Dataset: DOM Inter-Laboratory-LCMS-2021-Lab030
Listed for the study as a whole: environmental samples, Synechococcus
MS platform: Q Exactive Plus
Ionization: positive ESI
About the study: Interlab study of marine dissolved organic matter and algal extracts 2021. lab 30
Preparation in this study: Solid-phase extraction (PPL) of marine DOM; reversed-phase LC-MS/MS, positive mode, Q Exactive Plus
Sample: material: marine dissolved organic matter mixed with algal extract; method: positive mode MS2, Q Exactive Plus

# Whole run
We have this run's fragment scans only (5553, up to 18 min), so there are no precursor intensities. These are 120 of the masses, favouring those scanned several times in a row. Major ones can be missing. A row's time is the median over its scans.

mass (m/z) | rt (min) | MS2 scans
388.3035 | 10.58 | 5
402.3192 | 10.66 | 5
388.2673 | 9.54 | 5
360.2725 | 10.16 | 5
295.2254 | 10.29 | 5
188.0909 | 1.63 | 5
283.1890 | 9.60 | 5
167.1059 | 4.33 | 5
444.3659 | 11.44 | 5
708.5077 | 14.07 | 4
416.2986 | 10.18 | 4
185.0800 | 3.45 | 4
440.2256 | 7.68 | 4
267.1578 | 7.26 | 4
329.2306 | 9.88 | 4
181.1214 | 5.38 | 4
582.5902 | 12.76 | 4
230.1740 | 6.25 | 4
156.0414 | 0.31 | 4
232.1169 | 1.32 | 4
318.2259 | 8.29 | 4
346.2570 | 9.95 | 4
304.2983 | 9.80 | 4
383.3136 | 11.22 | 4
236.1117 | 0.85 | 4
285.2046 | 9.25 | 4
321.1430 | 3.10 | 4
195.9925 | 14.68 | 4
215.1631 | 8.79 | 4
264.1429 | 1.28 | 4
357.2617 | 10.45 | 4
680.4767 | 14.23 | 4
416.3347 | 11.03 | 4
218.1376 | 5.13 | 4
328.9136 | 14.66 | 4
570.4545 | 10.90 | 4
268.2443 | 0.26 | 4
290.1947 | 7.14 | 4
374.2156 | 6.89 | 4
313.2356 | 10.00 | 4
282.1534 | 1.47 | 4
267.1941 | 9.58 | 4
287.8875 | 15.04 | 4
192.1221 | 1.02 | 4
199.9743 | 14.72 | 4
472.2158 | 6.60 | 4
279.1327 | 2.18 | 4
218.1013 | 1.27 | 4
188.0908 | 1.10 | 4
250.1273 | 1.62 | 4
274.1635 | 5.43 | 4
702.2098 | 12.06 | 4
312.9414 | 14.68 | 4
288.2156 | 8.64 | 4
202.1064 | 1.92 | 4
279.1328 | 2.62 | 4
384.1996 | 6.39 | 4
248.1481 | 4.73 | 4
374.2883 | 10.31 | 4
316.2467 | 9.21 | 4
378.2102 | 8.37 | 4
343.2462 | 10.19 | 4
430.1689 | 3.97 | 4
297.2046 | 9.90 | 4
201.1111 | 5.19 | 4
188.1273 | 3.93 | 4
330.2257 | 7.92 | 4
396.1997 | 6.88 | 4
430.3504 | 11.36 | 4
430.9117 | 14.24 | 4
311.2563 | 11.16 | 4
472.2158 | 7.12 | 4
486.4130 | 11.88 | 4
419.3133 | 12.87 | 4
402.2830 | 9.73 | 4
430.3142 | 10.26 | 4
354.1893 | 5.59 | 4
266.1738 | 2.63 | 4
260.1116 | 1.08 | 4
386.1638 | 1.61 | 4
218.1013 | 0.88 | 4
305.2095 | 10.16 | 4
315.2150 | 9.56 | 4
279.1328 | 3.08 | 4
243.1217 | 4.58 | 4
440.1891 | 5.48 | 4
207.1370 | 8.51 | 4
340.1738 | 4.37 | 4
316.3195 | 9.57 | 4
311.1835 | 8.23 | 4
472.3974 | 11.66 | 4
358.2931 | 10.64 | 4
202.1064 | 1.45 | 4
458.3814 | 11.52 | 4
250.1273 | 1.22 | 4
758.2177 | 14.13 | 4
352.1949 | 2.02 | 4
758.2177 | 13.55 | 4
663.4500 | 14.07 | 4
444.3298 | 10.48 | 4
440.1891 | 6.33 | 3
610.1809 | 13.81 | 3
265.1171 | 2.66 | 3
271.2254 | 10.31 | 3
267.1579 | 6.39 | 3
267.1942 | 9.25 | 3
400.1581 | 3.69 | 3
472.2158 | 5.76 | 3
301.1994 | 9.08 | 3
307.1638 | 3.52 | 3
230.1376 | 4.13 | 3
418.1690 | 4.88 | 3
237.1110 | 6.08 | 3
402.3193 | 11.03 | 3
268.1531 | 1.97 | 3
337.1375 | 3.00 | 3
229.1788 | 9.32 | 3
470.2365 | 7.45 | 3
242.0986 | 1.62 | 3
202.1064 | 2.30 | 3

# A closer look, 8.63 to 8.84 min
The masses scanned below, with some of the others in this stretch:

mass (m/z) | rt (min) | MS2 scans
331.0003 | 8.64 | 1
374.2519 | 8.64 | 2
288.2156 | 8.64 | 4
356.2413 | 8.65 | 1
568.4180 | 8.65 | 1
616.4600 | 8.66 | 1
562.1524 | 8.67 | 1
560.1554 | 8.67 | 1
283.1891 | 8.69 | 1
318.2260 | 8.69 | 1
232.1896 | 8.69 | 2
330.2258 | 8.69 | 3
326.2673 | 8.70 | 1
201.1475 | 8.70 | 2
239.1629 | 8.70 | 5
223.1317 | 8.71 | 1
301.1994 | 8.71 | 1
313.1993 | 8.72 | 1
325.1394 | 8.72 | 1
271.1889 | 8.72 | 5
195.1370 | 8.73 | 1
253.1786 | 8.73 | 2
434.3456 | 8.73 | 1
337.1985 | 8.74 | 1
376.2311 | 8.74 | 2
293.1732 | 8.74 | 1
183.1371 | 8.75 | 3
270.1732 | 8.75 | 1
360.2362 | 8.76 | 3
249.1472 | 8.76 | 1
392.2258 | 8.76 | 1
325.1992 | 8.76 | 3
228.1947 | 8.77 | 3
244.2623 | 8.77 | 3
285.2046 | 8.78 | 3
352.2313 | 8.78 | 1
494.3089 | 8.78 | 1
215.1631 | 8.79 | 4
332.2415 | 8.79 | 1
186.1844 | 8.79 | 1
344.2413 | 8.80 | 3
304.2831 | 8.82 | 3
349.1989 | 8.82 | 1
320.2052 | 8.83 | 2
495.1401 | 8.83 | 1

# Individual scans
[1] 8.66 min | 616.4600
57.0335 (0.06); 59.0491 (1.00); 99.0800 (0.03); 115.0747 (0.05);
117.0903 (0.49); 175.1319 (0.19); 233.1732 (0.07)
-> Fragments: 175.1319 C9H19O3+, 117.0903 C6H13O2+, 59.0491 C3H7O+. Likely PPG (10), CC(O)COC(C)COC(C)COC(C)COC(C)COC(C)COC(C)COC(C)COC(C)COC(C)CO (C30H62O11, [M+NH4]+).
Ranked candidates for C30H62O11 [M+NH4]+:
- 0.81 PPG (10), CC(O)COC(C)COC(C)COC(C)COC(C)COC(C)COC(C)COC(C)COC(C)COC(C)CO
- 0.06 CC(O)COC(C)COC(C)COC(C)COC(C)COCC(C)OCC(C)OCC(C)OCC(C)OCC(C)O
- 0.13 other

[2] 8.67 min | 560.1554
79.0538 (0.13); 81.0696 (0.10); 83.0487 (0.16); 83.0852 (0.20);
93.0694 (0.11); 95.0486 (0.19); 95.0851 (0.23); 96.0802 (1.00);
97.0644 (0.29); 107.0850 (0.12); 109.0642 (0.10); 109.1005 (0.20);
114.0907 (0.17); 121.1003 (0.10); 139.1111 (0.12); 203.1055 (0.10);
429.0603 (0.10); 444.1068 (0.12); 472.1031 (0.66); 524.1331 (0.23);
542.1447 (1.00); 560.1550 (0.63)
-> Tentative formulas, best first: C18H30N3O17+, score 0.22; C30H27ClN3O6+, score 0.11; C29H27N3O7P+, score 0.10. Mass differences fit H2O to 542.1447. Small ions: 109.1005 C8H13+, 97.0644 C6H9O+, 96.0802 C6H10N+, 95.0851 C7H11+, 83.0852 C6H11+.

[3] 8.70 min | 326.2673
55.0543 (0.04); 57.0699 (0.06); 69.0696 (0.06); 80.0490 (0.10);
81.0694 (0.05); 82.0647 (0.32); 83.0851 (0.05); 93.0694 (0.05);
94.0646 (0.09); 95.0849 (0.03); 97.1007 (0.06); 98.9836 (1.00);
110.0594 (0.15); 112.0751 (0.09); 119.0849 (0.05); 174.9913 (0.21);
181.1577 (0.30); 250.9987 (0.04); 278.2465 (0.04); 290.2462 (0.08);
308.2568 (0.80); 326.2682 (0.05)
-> Peaks explained: 308.2568 C19H34NO2+, 82.0647 C5H8N+. Ion C19H36NO3+, likely [M+H]+ of C19H35NO3; structure open.

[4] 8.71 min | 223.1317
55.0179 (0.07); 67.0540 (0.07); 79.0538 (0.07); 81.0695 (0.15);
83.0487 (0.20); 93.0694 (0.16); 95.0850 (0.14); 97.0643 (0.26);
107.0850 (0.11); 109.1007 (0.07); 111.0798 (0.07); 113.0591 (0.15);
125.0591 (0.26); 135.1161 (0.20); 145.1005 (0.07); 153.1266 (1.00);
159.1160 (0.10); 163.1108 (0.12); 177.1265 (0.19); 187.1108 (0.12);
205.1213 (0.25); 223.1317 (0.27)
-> Fragment formulas: 153.1266 C10H17O+, 125.0591 C7H9O2+. Composition C13H19O3+; not identified further.

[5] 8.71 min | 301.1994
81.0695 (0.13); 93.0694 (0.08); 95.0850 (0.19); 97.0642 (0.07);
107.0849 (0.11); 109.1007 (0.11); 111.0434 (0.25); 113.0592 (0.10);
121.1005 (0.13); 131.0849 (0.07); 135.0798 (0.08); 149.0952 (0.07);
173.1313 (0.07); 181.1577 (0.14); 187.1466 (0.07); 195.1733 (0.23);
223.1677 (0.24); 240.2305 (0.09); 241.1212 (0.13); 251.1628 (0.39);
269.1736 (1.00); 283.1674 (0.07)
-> Ion C16H29O5+, likely [M+H]+ of C16H28O5; structure open.

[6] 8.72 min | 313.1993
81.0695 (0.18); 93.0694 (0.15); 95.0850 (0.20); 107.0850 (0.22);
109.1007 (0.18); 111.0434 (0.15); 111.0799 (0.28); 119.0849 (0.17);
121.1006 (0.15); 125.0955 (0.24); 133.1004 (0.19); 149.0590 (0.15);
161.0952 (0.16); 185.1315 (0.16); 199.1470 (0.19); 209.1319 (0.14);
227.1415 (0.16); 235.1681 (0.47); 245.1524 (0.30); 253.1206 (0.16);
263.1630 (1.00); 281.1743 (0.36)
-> Assigned ions: 263.1630 C16H23O3+, 235.1681 C15H23O2+. Ion C17H29O5+, likely [M+H]+ of C17H28O5; structure open.

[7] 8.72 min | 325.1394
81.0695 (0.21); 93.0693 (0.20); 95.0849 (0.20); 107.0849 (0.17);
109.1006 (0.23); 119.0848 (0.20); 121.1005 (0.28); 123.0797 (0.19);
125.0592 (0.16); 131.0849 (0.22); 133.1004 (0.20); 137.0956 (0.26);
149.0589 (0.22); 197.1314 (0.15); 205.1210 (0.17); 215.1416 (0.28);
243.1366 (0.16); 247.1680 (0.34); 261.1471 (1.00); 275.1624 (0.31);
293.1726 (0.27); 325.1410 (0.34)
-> Ion C15H26KO5+, likely [M+K]+ of C15H26O5; structure open. Another ion of the same compound would help confirm this.

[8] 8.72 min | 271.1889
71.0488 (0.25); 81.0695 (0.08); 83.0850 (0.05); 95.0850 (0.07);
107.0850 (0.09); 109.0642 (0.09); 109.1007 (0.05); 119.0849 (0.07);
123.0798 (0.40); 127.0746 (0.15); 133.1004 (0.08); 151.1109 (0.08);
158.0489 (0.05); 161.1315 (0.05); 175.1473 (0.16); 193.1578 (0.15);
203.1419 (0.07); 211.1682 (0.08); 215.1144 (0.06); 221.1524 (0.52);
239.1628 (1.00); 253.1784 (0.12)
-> Assigned product ions: 239.1628 C14H23O3+, 221.1524 C14H21O2+, 123.0798 C8H11O+. Ion C15H27O4+, likely [M+H]+ of C15H26O4; structure open.

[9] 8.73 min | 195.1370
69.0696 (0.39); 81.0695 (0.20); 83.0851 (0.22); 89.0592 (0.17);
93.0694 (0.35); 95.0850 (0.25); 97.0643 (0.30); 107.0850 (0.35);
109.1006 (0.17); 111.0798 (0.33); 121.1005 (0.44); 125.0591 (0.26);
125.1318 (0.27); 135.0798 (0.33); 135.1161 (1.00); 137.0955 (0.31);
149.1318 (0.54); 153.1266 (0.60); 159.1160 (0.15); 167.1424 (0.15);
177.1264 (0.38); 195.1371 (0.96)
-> Fragment formulas: 153.1266 C10H17O+, 149.1318 C11H17+, 135.1161 C10H15+, 121.1005 C9H13+. Composition C12H19O2+; not identified further.

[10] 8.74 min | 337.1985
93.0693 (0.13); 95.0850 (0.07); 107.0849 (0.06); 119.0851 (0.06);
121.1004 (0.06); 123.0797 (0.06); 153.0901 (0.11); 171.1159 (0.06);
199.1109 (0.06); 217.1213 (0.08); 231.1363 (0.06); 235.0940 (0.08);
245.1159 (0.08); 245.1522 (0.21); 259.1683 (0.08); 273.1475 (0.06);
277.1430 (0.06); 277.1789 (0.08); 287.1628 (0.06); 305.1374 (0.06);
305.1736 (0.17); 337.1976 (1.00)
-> Likely calcium adduct ion: CaC13H33N2O5+.

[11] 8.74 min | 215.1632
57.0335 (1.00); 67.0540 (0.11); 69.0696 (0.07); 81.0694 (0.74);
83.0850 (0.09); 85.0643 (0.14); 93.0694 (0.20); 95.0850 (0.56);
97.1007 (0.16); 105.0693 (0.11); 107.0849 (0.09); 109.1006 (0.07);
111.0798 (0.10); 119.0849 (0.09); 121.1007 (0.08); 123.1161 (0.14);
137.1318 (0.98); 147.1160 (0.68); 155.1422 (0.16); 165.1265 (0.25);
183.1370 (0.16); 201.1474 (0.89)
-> Peaks explained: 201.1474 C11H21O3+, 137.1318 C10H17+, 57.0335 C3H5O+. Ion C12H23O3+, likely [M+H]+ of C12H22O3; structure open.

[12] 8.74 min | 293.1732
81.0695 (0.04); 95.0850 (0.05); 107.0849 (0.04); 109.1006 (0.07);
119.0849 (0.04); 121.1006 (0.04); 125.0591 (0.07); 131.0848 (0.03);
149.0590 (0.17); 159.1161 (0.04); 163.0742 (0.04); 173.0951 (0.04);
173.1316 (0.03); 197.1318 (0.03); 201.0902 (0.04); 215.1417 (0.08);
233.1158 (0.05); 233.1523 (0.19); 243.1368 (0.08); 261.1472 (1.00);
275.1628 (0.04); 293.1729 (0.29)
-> Fragments: 261.1472 C16H21O3+, 243.1368 C16H19O2+, 233.1523 C15H21O2+, 215.1417 C15H19O+, 149.0590 C9H9O2+, 125.0591 C7H9O2+. Composition C17H25O4+; not identified further.

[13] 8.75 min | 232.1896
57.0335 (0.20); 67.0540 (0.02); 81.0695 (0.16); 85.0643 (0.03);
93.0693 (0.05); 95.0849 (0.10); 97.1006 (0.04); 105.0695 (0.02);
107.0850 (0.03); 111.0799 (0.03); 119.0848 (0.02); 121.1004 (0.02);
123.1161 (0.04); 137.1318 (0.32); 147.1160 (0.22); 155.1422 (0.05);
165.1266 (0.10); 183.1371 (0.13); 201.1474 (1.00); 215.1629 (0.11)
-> Composition C12H26NO3+; not identified further. Likely class: Fatty Acyls.

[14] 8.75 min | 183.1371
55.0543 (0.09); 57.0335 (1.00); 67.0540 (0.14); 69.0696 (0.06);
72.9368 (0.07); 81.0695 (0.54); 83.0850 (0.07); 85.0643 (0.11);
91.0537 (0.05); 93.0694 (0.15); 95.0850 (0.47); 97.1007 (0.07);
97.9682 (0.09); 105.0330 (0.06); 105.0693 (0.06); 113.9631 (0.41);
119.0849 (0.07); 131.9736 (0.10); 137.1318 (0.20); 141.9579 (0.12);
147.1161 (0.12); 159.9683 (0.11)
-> Assigned product ions: 95.0850 C7H11+, 81.0695 C6H9+, 57.0335 C3H5O+. Composition C11H19O2+; not identified further. Possibly formed in the source.

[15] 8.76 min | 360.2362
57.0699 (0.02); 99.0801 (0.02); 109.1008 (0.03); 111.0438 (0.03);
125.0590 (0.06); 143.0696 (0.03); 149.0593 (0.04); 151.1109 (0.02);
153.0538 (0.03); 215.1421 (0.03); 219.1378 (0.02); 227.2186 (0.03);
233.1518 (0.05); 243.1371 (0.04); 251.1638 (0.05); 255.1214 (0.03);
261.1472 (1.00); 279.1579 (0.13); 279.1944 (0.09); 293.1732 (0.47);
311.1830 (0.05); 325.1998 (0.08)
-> Fragment formulas: 293.1732 C17H25O4+, 279.1579 C16H23O4+, 261.1472 C16H21O3+. Ion C18H34NO6+, likely [M+NH4]+ of C18H30O6; structure open.

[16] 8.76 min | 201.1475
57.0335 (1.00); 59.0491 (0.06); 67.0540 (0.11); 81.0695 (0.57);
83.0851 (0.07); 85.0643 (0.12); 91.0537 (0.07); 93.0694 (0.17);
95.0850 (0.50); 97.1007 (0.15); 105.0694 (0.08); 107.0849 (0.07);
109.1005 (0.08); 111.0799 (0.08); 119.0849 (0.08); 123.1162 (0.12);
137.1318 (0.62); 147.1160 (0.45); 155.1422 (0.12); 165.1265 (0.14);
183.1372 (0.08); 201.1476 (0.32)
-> Assigned ions: 137.1318 C10H17+, 95.0850 C7H11+, 81.0695 C6H9+, 57.0335 C3H5O+. Composition C11H21O3+; not identified further. Possibly formed in the source.

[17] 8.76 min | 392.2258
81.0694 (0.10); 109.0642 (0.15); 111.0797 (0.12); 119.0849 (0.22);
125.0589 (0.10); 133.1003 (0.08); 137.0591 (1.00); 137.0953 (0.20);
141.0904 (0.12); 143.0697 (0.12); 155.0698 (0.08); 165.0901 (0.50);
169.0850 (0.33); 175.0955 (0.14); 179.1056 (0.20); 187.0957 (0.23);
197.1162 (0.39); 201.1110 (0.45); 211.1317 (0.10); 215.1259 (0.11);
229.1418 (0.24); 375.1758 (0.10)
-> Fragment formulas: 201.1110 C10H17O4+, 165.0901 C10H13O2+, 137.0591 C8H9O2+. Ion C18H34NO8+, likely [M+NH4]+ of C18H30O8; structure open.

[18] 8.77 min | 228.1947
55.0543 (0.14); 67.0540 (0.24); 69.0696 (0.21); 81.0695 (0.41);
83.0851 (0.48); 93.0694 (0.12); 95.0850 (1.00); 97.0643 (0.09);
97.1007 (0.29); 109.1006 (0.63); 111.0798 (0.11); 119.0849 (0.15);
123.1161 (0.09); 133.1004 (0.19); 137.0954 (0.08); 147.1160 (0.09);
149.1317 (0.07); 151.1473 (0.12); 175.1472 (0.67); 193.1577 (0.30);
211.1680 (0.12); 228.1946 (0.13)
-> Assigned ions: 175.1472 C13H19+, 109.1006 C8H13+, 95.0850 C7H11+. Composition C13H26NO2+; not identified further. Likely class: Fatty Acyls.

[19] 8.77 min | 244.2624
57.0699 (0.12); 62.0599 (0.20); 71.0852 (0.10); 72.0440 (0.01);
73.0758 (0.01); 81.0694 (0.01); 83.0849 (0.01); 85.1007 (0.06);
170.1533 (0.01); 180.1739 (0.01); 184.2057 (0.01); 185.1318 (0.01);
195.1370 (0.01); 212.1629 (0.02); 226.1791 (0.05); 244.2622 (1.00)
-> Fragment formulas: 85.1007 C6H13+, 83.0849 C6H11+, 81.0694 C6H9+, 71.0852 C5H11+, 62.0599 C2H8NO+, 57.0699 C4H9+. Ion C15H34NO+, likely [M+H]+ of C15H33NO; structure open.
Ranked candidates for C15H33NO [M+H]+:
- 0.15 2-(tridecan-2-ylamino)ethanol, CCCCCCCCCCCC(C)NCCO
- 0.85 other

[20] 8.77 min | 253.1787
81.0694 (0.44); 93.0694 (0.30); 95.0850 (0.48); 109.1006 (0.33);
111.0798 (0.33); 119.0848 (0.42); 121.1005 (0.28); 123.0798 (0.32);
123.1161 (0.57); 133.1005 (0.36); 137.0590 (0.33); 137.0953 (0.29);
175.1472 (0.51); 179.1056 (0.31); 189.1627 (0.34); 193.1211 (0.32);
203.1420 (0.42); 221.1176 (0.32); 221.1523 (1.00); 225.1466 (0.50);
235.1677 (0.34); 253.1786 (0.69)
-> Peaks explained: 225.1466 C13H21O3+, 221.1523 C14H21O2+, 175.1472 C13H19+, 123.1161 C9H15+, 95.0850 C7H11+, 81.0694 C6H9+. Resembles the [M+H]+ spectrum of Methyl jasmonate (CCC=CCC1C(=O)CCC1CC(=O)OC, m/z 225.1485); the precursor differs by +C2H4. Ion C15H25O3+, neutral C15H24O3. The link is tentative.

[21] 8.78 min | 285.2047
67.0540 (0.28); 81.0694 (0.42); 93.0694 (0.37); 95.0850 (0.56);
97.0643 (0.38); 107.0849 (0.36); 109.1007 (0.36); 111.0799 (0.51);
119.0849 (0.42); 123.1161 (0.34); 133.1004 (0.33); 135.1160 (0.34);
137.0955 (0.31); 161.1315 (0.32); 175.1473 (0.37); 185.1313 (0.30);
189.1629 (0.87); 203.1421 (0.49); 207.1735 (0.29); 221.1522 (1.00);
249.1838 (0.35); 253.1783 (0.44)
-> Assigned ions: 221.1522 C14H21O2+, 189.1629 C14H21+. Ion C16H29O4+, likely [M+H]+ of C16H28O4; structure open.

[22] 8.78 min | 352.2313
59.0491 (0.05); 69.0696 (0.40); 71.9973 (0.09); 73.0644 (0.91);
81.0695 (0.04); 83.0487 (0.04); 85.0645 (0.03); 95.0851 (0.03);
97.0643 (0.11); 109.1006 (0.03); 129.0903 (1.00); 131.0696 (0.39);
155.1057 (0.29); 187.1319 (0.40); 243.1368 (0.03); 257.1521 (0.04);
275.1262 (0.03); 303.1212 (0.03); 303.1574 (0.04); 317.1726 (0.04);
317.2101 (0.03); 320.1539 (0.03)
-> Assigned product ions: 187.1319 C10H19O3+, 129.0903 C7H13O2+, 73.0644 C4H9O+. Ion C16H34NO7+, likely [M+NH4]+ of C16H30O7; structure open.

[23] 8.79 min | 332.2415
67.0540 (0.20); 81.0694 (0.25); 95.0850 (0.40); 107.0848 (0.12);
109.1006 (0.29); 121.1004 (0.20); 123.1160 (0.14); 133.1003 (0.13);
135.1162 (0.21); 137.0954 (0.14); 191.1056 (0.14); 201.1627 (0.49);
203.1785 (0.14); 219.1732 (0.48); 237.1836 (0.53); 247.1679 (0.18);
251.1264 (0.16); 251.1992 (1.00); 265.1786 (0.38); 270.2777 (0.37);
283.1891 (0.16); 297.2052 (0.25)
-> Assigned product ions: 251.1992 C16H27O2+, 237.1836 C15H25O2+, 219.1732 C15H23O+, 201.1627 C15H21+. Ion C17H34NO5+, likely [M+NH4]+ of C17H30O5; structure open.

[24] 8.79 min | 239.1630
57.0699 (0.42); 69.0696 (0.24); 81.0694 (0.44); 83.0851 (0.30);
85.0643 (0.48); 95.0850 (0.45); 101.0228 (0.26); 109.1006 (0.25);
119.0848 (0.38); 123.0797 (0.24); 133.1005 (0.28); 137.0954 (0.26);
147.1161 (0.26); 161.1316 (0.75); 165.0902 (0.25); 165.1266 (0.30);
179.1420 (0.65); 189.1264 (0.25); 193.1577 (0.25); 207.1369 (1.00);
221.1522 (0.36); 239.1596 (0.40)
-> Assigned ions: 207.1369 C13H19O2+, 161.1316 C12H17+. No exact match. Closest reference: Methyl jasmonate, CCC=CCC1C(=O)CCC1CC(=O)OC ([M+H]+ 225.1485), shifted by +14.0157 (+CH2). Likely C14H22O3, observed as [M+H]+. The formula is firmer than the structure.

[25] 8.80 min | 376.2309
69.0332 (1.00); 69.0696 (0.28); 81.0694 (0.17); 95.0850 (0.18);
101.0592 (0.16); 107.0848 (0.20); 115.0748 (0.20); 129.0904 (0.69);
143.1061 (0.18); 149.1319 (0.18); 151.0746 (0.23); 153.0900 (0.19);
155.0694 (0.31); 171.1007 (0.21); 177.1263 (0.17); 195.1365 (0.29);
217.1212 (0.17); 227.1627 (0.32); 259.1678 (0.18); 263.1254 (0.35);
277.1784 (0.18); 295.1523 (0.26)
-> Fragments: 263.1254 C15H19O4+, 227.1627 C13H23O3+, 129.0904 C7H13O2+, 69.0332 C4H5O+. Ion C18H34NO7+, likely [M+NH4]+ of C18H30O7; structure open.

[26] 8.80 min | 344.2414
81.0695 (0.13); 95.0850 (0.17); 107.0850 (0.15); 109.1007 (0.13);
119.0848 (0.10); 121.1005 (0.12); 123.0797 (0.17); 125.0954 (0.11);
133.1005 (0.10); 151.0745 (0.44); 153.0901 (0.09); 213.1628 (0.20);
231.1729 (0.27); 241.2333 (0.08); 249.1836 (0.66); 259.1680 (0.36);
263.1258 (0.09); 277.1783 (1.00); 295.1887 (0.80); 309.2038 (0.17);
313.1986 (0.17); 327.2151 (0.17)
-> Assigned ions: 295.1887 C17H27O4+, 277.1783 C17H25O3+, 249.1836 C16H25O2+, 151.0745 C9H11O2+. Composition C18H34NO5+; not identified further.

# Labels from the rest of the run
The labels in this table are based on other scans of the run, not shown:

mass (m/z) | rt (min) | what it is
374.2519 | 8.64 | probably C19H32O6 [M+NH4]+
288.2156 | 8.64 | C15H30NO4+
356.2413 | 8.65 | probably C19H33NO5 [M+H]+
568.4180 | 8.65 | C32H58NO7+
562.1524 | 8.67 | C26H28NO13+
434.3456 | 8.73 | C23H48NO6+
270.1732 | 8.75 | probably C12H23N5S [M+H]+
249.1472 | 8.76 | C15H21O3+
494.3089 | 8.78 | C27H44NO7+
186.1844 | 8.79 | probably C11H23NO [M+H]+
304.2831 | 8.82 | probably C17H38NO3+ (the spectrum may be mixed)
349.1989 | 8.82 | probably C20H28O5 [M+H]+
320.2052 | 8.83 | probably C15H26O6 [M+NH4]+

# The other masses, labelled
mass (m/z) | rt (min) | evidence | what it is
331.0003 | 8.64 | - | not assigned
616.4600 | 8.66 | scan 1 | likely PPG (10), C30H62O11 [M+NH4]+, usually a lab contaminant
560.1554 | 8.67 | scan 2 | not assigned
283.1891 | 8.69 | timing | probably [M+H-H2O]+ of the molecule that gives 301.1994 (C16H28O5)
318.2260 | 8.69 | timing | probably [M+NH4]+ of the molecule that gives 301.1994 (C16H28O5)
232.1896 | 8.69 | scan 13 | C12H26NO3+
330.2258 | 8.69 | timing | probably [M+NH4]+ of the molecule that gives 313.1993 (C17H28O5)
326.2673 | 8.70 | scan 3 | probably C19H35NO3 [M+H]+
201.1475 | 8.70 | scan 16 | C11H21O3+
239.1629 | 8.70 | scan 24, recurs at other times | probably C14H22O3 [M+H]+ (perhaps background, or a peak's tail)
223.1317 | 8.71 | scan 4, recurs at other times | C13H19O3+ (perhaps background, or a peak's tail)
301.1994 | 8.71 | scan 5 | probably C16H28O5 [M+H]+
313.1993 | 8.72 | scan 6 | probably C17H28O5 [M+H]+
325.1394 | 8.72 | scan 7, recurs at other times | probably C15H26O5 [M+K]+ (perhaps background, or a peak's tail)
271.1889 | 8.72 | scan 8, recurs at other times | probably C15H26O4 [M+H]+ (perhaps background, or a peak's tail)
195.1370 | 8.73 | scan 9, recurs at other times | C12H19O2+ (perhaps background, or a peak's tail)
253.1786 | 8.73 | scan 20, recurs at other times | probably C15H24O3 [M+H]+ (perhaps background, or a peak's tail)
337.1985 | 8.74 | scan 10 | probably a calcium adduct ion
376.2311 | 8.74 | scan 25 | probably C18H30O7 [M+NH4]+
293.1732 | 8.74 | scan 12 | C17H25O4+
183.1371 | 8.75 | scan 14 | C11H19O2+
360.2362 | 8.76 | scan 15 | probably C18H30O6 [M+NH4]+
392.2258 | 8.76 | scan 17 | probably C18H30O8 [M+NH4]+
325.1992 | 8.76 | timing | probably [M+H-H2O]+ of the molecule that gives 360.2362 (C18H30O6)
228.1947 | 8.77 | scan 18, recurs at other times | C13H26NO2+ (perhaps background, or a peak's tail)
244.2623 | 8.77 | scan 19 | probably C15H33NO [M+H]+
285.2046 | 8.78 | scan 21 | probably C16H28O4 [M+H]+
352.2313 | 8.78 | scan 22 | probably C16H30O7 [M+NH4]+
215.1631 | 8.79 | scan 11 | probably C12H22O3 [M+H]+
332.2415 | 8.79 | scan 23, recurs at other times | probably C17H30O5 [M+NH4]+ (perhaps background, or a peak's tail)
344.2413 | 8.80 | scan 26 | C18H34NO5+
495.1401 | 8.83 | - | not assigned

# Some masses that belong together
- At 8.71 min, 3 masses probably come from one molecule, C16H28O5: 301.1994 [M+H]+, 318.2260 [M+NH4]+ and 283.1891 [M+H-H2O]+.
- At 8.72 min, 2 masses probably come from one molecule, C17H28O5: 313.1993 [M+H]+ and 330.2258 [M+NH4]+.
- At 8.76 min, 2 masses probably come from one molecule, C18H30O6: 360.2362 [M+NH4]+ and 325.1992 [M+H-H2O]+.